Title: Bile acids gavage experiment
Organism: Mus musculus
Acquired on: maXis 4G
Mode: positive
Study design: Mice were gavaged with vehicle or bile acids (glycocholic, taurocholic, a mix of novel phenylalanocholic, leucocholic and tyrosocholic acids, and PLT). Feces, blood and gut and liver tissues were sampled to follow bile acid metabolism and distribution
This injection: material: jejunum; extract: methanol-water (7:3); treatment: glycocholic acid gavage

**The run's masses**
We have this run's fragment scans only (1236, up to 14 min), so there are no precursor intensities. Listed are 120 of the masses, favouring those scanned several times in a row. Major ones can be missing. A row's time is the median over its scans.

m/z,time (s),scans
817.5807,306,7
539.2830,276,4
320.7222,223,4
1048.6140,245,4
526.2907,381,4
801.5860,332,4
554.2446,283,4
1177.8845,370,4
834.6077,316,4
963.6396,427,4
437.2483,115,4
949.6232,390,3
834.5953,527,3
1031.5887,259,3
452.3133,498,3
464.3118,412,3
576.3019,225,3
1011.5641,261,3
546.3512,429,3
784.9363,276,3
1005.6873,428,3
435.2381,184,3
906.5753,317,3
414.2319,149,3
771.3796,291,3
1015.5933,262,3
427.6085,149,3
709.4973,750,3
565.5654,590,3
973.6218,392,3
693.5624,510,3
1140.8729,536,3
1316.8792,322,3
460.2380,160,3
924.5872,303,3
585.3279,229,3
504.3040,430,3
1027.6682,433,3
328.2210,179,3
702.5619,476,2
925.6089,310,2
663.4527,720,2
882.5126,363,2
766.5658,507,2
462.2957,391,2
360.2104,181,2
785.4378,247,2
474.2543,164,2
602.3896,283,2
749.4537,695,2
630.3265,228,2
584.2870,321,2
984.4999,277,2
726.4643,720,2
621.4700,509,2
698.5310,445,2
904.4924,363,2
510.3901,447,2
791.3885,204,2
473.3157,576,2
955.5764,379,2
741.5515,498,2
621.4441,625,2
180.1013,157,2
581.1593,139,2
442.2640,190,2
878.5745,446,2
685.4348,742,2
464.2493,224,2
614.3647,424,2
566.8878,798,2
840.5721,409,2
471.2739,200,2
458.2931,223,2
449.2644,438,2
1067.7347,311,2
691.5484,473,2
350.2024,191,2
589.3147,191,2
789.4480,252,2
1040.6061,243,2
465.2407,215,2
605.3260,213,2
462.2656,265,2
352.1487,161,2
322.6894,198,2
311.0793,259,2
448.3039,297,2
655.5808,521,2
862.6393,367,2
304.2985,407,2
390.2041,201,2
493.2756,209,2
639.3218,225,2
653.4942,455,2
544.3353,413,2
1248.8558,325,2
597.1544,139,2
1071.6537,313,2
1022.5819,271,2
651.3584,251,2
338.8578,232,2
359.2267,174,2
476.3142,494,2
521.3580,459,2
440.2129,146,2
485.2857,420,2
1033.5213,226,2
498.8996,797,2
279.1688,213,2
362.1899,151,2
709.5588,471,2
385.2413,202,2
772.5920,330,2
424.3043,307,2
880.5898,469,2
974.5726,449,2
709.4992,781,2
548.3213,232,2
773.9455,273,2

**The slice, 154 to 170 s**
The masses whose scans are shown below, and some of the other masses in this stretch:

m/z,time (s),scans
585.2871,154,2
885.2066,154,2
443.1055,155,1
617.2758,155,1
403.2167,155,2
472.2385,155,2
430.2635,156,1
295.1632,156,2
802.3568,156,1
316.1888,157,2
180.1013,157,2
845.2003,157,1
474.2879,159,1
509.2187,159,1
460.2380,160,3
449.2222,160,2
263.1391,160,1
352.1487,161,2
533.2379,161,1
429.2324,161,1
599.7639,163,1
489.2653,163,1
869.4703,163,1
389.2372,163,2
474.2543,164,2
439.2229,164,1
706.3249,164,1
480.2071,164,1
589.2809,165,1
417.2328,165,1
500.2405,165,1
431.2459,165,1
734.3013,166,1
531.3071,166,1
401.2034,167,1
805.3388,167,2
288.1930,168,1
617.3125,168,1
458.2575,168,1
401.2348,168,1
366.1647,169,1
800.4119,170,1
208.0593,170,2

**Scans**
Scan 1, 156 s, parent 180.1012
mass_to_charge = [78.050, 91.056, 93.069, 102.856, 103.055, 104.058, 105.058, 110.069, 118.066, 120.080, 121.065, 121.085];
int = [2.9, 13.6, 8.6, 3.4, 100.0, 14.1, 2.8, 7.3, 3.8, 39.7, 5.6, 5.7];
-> C10H14NO2+; most likely C10H13NO2 as [M+H]+. No structure assigned. Estimated probability 0.98.
Peak formulas, by exact mass: 93.069 C7H9+ (C3H5NO2 lost); 103.055 C8H7+ (C2H7NO2 lost); 120.080 C8H10N+ (C2H4O2 lost); 121.065 C8H9O+ (C2H5NO lost)
Possible structures for C10H13NO2 [M+H]+ (probability): Methyl l-phenylalaninate, COC(=O)C(N)Cc1ccccc1 0.23; N-(2-hydroxy-2-phenylethyl)acetamide, CC(=O)NCC(O)c1ccccc1 0.03; other 0.74

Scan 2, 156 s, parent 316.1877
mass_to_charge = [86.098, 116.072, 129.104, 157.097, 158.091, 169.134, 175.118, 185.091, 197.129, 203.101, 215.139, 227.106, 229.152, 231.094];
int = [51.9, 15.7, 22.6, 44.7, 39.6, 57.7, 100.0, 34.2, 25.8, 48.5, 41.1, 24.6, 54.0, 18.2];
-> By mass alone: 169.134 C9H17N2O+.

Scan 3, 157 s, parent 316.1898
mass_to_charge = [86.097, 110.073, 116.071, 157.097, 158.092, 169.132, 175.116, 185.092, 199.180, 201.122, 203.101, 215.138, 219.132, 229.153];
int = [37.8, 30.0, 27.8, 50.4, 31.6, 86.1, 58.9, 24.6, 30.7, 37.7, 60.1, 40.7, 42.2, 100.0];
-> Ion formula probably C19H26NO3+. The call may need more than this one scan. Some main peaks are unassigned, so the spectrum may be mixed.

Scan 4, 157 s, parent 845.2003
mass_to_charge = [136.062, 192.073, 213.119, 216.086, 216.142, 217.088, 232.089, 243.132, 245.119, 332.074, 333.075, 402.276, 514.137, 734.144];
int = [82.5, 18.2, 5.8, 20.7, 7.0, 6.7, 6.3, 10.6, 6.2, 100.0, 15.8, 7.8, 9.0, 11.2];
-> Ion formula probably C29H39N10O16P2+. Estimated probability 0.66.
Peak formulas, by exact mass: 136.062 C5H6N5+; 213.119 C5H17N4O5+
Possible structures for C29H38N10O16P2 [M+H]+ (probability): CC1C(=O)NC(=O)N2C3CC(OP(=O)(O)OCC4OC(n5ccc(N)nc5=O)CC4O)C(O3)C(OP(=O)(O)OC3CC(n4cnc5c(N)ncnc54)OC3CO)C12 0.40; Cc1cn(C2CC(OP(=O)(O)OCC3OC(n4cnc5c(N)ncnc54)CC3O)C(COP(=O)(O)OC3CC(n4ccc(N)nc4=O)OC3CO)O2)c(=O)[nH]c1=O 0.05; Cc1cn(C2CC(C(OP(=O)(O)O)C3OC(n4cnc5c(N)ncnc54)CC3O)C(COP(=O)(O)OC3CC(n4ccc(N)nc4=O)OC3CO)O2)c(=O)[nH]c1=O 0.03; other 0.52

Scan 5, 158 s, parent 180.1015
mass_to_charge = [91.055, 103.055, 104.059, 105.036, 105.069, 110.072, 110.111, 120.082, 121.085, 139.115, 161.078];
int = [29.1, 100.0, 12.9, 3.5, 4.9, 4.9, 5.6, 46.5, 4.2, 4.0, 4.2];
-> Ion formula probably C10H14NO2+. May be an in-source fragment. Estimated probability 0.70.
Peak formulas, by exact mass: 103.055 C8H7+ (C2H7NO2 lost)

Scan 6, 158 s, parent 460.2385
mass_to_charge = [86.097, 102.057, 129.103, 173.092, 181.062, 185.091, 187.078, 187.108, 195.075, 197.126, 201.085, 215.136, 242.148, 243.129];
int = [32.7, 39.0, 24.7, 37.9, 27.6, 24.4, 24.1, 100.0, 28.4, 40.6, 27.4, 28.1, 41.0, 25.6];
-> C19H34N5O8+; most likely C19H33N5O8 as [M+H]+. No structure assigned. A better scan would help confirm this. Estimated probability 0.70.
Peak formulas, by exact mass: 86.097 C5H12N+; 129.103 C6H13N2O+; 173.092 C7H13N2O3+; 181.062 C11H7N3+•; 185.091 C8H13N2O3+; 187.108 C8H15N2O3+; 195.075 C7H9N5O2+•; 197.126 C8H15N5O+•; 201.085 C6H11N5O3+•
Possible structures for C19H33N5O8 [M+H]+ (probability): CC(C)CC(NC(=O)C(CC(=O)O)NC(=O)C(CC(N)=O)NC(=O)C(N)C(C)C)C(=O)O 0.14; CCC(C)C(NC(=O)C(CC(=O)O)NC(=O)C(CC(N)=O)NC(=O)C(N)C(C)C)C(=O)O (in silico) 0.03; other 0.83

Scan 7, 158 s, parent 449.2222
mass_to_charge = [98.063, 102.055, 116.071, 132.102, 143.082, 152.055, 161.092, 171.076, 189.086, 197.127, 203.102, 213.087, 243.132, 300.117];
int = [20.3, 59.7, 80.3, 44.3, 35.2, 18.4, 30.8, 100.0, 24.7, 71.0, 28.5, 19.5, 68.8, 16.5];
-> C18H33N4O9+; most likely C18H32N4O9 as [M+H]+. No structure assigned. Estimated probability 0.87.
Peak formulas, by exact mass: 102.055 C4H8NO2+; 116.071 C5H10NO2+; 132.102 C6H14NO2+; 143.082 C6H11N2O2+; 152.055 C4H10NO5+; 161.092 C6H13N2O3+; 171.076 C7H11N2O3+; 189.086 C7H13N2O4+; 197.127 C10H17N2O2+; 203.102 C8H15N2O4+; 213.087 C9H13N2O4+
Possible structures for C18H32N4O9 [M+H]+ (probability): CC(C)CC(NC(=O)C(CCC(=O)O)NC(=O)C(NC(=O)C(N)CO)C(C)O)C(=O)O (in silico) 0.11; CCC(C)C(NC(=O)C(CCC(=O)O)NC(=O)C(NC(=O)C(N)CO)C(C)O)C(=O)O (in silico) 0.05; other 0.84

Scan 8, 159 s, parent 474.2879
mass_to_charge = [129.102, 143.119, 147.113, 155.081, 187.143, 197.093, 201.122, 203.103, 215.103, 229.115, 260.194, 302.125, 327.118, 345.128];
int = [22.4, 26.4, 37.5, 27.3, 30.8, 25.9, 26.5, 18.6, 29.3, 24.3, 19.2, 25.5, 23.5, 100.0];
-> By mass alone: 147.113 C6H15N2O2+.

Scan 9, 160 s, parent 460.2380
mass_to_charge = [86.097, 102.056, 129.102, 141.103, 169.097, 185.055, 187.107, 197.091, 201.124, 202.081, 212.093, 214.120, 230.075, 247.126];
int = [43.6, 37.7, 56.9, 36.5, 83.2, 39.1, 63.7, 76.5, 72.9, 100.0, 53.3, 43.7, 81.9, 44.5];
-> C19H34N5O8+; most likely C19H33N5O8 as [M+H]+. No structure assigned. Estimated probability 0.73.
Peak formulas, by exact mass: 86.097 C5H12N+; 102.056 C4H8NO2+; 129.102 C6H13N2O+; 141.103 C7H13N2O+; 169.097 C8H13N2O2+; 185.055 C7H9N2O4+; 201.124 C9H17N2O3+; 202.081 C7H12N3O4+; 214.120 C9H16N3O3+
Possible structures for C19H33N5O8 [M+H]+ (probability): CC(C)CC(NC(=O)C(CC(=O)O)NC(=O)C(CC(N)=O)NC(=O)C(N)C(C)C)C(=O)O 0.22; CCC(C)C(NC(=O)C(CC(=O)O)NC(=O)C(CC(N)=O)NC(=O)C(N)C(C)C)C(=O)O (in silico) 0.05; other 0.73

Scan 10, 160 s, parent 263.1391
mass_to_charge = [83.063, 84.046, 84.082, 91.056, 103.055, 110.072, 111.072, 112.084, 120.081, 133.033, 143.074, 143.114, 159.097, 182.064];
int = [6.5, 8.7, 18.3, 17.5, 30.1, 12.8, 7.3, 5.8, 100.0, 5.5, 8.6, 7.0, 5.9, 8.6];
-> Ion formula probably C14H19N2O3+. May be an in-source fragment. Estimated probability 0.75.
Peak formulas, by exact mass: 103.055 C8H7+; 120.081 C8H10N+

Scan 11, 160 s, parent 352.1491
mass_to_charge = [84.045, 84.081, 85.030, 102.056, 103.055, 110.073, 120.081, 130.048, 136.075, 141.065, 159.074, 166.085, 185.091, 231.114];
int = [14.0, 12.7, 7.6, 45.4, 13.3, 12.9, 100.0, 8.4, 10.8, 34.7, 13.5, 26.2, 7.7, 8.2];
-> [M+H]+ of C16H21N3O6; a weak lead is Glu-Gly-Phe, NC(CCC(=O)O)C(=O)NCC(=O)NC(Cc1ccccc1)C(=O)O or something close to it. Estimated probability 0.50.
Peak formulas, by exact mass: 84.045 C4H6NO+; 84.081 C5H10N+; 102.056 C4H8NO2+; 103.055 C8H7+; 120.081 C8H10N+; 136.075 C8H10NO+; 141.065 C6H9N2O2+; 185.091 C8H13N2O3+; 231.114 C13H15N2O2+
Possible structures for C16H21N3O6 [M+H]+ (probability): Glu-Gly-Phe, NC(CCC(=O)O)C(=O)NCC(=O)NC(Cc1ccccc1)C(=O)O 0.23; Gly-Glu-Phe, NCC(=O)NC(CCC(=O)O)C(=O)NC(Cc1ccccc1)C(=O)O 0.12; Glu-Phe-Gly, NC(CCC(=O)O)C(=O)NC(Cc1ccccc1)C(=O)NCC(=O)O 0.05; Phe-Gly-Glu, NC(Cc1ccccc1)C(=O)NCC(=O)NC(CCC(=O)O)C(=O)O 0.04; other 0.56

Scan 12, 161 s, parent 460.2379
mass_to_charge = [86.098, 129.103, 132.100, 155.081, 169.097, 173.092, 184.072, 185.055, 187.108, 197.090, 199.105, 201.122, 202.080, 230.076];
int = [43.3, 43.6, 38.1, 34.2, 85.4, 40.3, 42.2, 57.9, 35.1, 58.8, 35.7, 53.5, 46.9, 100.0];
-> By mass alone: 129.103 C6H13N2O+.

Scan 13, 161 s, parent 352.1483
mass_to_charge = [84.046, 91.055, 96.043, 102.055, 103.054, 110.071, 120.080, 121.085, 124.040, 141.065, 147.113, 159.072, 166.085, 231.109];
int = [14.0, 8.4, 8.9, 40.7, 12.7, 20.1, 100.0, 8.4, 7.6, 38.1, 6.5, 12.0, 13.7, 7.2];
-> C16H22N3O6+; most likely C16H21N3O6 as [M+H]+. No structure assigned. Estimated probability 0.99.
Peak formulas, by exact mass: 91.055 C7H7+; 102.055 C4H8NO2+; 103.054 C8H7+; 110.071 C5H8N3+; 120.080 C8H10N+; 124.040 C6H6NO2+; 141.065 C6H9N2O2+; 147.113 C6H15N2O2+

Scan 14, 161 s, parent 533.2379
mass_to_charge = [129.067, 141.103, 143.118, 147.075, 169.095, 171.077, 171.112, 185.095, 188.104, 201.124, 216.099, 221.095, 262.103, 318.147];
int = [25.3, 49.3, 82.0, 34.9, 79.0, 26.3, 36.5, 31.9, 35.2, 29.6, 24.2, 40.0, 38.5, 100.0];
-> By mass alone: 171.077 C7H11N2O3+.

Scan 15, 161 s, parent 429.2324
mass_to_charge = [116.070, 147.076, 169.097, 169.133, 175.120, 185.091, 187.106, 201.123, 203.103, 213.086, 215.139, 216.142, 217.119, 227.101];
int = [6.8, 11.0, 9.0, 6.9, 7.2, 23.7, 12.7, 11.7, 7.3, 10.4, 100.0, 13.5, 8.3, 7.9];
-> Ion formula probably C19H33N4O7+. A better scan would help confirm this. Estimated probability 0.83.
Peak formulas, by exact mass: 116.070 C5H10NO2+; 147.076 C5H11N2O3+; 169.097 C8H13N2O2+; 169.133 C9H17N2O+; 175.120 C6H15N4O2+; 201.123 C9H17N2O3+; 203.103 C8H15N2O4+; 215.139 C10H19N2O3+; 217.119 C9H17N2O4+

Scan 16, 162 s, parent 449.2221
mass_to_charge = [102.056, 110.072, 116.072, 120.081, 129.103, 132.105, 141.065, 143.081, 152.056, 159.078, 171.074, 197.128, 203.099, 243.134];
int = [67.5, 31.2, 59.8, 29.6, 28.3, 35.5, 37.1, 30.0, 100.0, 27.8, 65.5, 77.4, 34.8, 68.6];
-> By mass alone: 143.081 C6H11N2O2+, 129.103 C6H13N2O+, 120.081 C8H10N+. Commonly read as 120.081 (phenylalanine immonium), though other structures fit.

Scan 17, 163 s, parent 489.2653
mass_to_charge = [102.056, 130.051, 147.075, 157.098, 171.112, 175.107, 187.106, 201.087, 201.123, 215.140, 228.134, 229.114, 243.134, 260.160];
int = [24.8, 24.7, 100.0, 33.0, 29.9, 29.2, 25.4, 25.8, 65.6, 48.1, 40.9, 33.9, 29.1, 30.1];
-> By mass alone: 130.051 C5H8NO3+, 102.056 C4H8NO2+.

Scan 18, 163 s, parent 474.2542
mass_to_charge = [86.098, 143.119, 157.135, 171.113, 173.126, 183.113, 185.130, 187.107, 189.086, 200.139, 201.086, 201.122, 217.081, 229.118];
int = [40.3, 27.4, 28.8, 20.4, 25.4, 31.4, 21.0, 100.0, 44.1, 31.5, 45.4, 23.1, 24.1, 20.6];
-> By mass alone: 143.119 C7H15N2O+.

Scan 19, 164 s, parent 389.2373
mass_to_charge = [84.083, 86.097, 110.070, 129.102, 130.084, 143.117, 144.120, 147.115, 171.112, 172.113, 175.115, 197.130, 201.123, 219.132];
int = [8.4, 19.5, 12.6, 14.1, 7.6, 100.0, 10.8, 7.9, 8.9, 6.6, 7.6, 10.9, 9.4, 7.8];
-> C17H33N4O6+; most likely C17H32N4O6 as [M+H]+. No structure assigned. A better scan would help confirm this. Estimated probability 0.92.
Peak formulas, by exact mass: 86.097 C5H12N+; 129.102 C6H13N2O+; 143.117 C7H15N2O+; 171.112 C8H15N2O2+; 197.130 C10H17N2O2+; 201.123 C9H17N2O3+

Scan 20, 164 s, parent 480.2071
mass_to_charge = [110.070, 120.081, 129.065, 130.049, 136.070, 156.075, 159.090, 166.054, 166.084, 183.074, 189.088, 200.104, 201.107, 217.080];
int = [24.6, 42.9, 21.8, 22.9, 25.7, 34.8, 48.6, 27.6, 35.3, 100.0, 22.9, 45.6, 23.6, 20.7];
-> Ion formula probably C21H30N5O8+. Estimated probability 0.56.
Peak formulas, by exact mass: 120.081 C8H10N+; 129.065 C5H9N2O2+; 130.049 C5H8NO3+; 189.088 C7H13N2O4+; 217.080 C6H11N5O4+•

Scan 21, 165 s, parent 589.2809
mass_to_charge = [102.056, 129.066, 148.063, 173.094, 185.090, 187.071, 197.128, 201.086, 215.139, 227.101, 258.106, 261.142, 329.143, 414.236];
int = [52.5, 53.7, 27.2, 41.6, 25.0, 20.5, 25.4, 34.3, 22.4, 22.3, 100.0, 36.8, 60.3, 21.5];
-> C24H41N6O11+; most likely C24H40N6O11 as [M+H]+. No structure assigned. A better scan would help confirm this. Estimated probability 0.88.
Peak formulas, by exact mass: 129.066 C5H9N2O2+; 148.063 C8H8N2O+•; 187.071 C7H11N2O4+; 197.128 C10H17N2O2+; 201.086 C8H13N2O4+; 215.139 C10H19N2O3+

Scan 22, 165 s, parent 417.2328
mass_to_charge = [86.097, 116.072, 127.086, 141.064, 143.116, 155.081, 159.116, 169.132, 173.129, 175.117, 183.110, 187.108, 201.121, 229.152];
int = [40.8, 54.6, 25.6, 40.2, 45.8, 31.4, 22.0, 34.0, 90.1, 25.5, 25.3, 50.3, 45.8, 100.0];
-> By mass alone: 86.097 C5H12N+. Commonly read as 86.097 (leucine or isoleucine immonium), though other structures fit.

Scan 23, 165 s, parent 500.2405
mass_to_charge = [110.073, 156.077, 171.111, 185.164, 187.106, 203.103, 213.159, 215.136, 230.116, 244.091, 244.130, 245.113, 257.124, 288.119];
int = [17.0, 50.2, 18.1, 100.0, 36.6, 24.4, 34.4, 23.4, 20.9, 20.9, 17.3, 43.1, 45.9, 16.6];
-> No annotation.

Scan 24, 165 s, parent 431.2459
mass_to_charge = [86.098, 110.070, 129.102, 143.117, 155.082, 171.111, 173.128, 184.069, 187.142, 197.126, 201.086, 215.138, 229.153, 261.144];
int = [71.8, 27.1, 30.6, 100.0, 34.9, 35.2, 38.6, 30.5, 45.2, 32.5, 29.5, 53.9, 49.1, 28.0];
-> Unknown.

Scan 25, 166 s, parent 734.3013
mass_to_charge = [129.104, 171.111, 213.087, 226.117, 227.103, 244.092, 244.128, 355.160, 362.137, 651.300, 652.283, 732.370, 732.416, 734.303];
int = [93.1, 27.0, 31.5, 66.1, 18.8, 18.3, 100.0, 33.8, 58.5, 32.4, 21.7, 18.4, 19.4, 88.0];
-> C29H48N7O13S+; most likely C29H47N7O13S as [M+H]+. No structure assigned. A better scan would help confirm this. Estimated probability 0.85.
Peak formulas, by exact mass: 213.087 C9H13N2O4+; 244.092 C9H14N3O5+; 734.303 precursor

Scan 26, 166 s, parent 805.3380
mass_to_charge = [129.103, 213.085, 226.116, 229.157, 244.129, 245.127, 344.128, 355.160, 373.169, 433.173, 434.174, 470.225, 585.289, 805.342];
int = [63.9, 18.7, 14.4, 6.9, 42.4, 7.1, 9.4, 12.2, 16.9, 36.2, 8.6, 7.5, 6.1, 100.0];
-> Ion formula probably C32H53N8O14S+. Estimated probability 0.58.
Peak formulas, by exact mass: 129.103 C6H13N2O+; 229.157 C14H19N3+•; 244.129 C10H18N3O4+; 245.127 C10H13N8+; 805.342 precursor

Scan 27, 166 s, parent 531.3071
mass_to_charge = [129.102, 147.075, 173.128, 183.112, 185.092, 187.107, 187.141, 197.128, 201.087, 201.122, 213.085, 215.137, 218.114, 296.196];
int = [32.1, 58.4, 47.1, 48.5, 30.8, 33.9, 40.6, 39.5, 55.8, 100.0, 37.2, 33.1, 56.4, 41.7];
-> No annotation.

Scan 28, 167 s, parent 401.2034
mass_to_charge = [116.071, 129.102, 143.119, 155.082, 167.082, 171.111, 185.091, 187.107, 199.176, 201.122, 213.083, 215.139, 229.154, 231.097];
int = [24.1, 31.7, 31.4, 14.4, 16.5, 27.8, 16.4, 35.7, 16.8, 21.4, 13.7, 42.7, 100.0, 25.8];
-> By mass alone: 116.071 C5H10NO2+.

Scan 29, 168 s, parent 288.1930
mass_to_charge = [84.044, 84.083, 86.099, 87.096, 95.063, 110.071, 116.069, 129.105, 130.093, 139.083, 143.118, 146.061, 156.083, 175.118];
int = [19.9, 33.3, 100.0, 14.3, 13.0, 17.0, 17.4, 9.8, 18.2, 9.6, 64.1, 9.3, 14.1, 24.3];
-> By mass alone: 110.071 C5H8N3+, 84.044 C4H6NO+. Commonly read as 110.071 (histidine immonium), 84.044 (glutamate or glutamine fragment), though other structures fit.

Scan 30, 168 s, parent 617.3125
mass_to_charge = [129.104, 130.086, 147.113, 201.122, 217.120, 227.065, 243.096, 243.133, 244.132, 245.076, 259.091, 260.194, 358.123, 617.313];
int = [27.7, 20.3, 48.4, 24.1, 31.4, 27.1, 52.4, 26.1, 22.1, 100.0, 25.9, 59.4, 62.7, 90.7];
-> C26H45N6O11+; most likely C26H44N6O11 as [M+H]+. No structure assigned. A better scan would help confirm this. Estimated probability 0.84.
Peak formulas, by exact mass: 130.086 C6H12NO2+; 147.113 C6H15N2O2+; 243.133 C11H19N2O4+; 617.313 precursor

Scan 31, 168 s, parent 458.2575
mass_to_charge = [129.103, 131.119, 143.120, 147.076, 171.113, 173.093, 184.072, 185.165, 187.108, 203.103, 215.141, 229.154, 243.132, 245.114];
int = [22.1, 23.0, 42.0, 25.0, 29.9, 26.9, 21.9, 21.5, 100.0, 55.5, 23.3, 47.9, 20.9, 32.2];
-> By mass alone: 147.076 C5H11N2O3+, 131.119 C6H15N2O+, 129.103 C6H13N2O+.

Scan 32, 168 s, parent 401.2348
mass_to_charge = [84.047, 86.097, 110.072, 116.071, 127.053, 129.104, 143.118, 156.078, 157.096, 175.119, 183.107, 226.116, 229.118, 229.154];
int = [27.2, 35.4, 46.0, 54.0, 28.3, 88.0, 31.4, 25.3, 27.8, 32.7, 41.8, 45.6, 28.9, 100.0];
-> By mass alone: 116.071 C5H10NO2+, 86.097 C5H12N+. Commonly read as 86.097 (leucine or isoleucine immonium), though other structures fit.

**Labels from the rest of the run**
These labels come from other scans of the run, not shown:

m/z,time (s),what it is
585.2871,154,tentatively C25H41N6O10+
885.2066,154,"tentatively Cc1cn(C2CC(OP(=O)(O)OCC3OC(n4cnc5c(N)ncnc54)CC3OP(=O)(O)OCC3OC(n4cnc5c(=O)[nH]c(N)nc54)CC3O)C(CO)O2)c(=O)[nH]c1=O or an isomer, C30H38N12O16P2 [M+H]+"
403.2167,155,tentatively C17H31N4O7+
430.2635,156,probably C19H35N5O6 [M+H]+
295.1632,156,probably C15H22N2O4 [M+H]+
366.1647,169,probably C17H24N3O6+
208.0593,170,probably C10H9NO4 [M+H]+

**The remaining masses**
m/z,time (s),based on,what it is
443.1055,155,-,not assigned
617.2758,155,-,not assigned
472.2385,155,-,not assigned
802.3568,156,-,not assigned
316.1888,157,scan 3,tentatively C19H26NO3+ (the spectrum may be mixed)
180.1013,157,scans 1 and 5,probably C10H13NO2 [M+H]+
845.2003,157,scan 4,tentatively C29H39N10O16P2+
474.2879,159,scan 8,not assigned
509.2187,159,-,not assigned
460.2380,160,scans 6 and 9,probably C19H33N5O8 [M+H]+
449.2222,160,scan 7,probably C18H32N4O9 [M+H]+
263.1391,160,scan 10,tentatively C14H19N2O3+
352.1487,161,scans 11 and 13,"tentatively Glu-Gly-Phe or an isomer, C16H21N3O6 [M+H]+"
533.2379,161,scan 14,not assigned
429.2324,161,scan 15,tentatively C19H33N4O7+
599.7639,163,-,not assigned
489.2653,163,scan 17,not assigned
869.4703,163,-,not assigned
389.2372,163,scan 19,probably C17H32N4O6 [M+H]+
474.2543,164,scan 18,not assigned
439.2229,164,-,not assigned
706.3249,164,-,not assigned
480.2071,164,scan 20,tentatively C21H30N5O8+
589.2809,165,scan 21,probably C24H40N6O11 [M+H]+
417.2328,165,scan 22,not assigned
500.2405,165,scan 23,not assigned
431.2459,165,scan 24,not assigned
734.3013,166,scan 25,probably C29H47N7O13S [M+H]+
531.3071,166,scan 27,not assigned
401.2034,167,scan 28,not assigned
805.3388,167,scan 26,tentatively C32H53N8O14S+
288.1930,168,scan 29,not assigned
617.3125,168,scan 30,probably C26H44N6O11 [M+H]+
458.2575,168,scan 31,not assigned
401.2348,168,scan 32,not assigned
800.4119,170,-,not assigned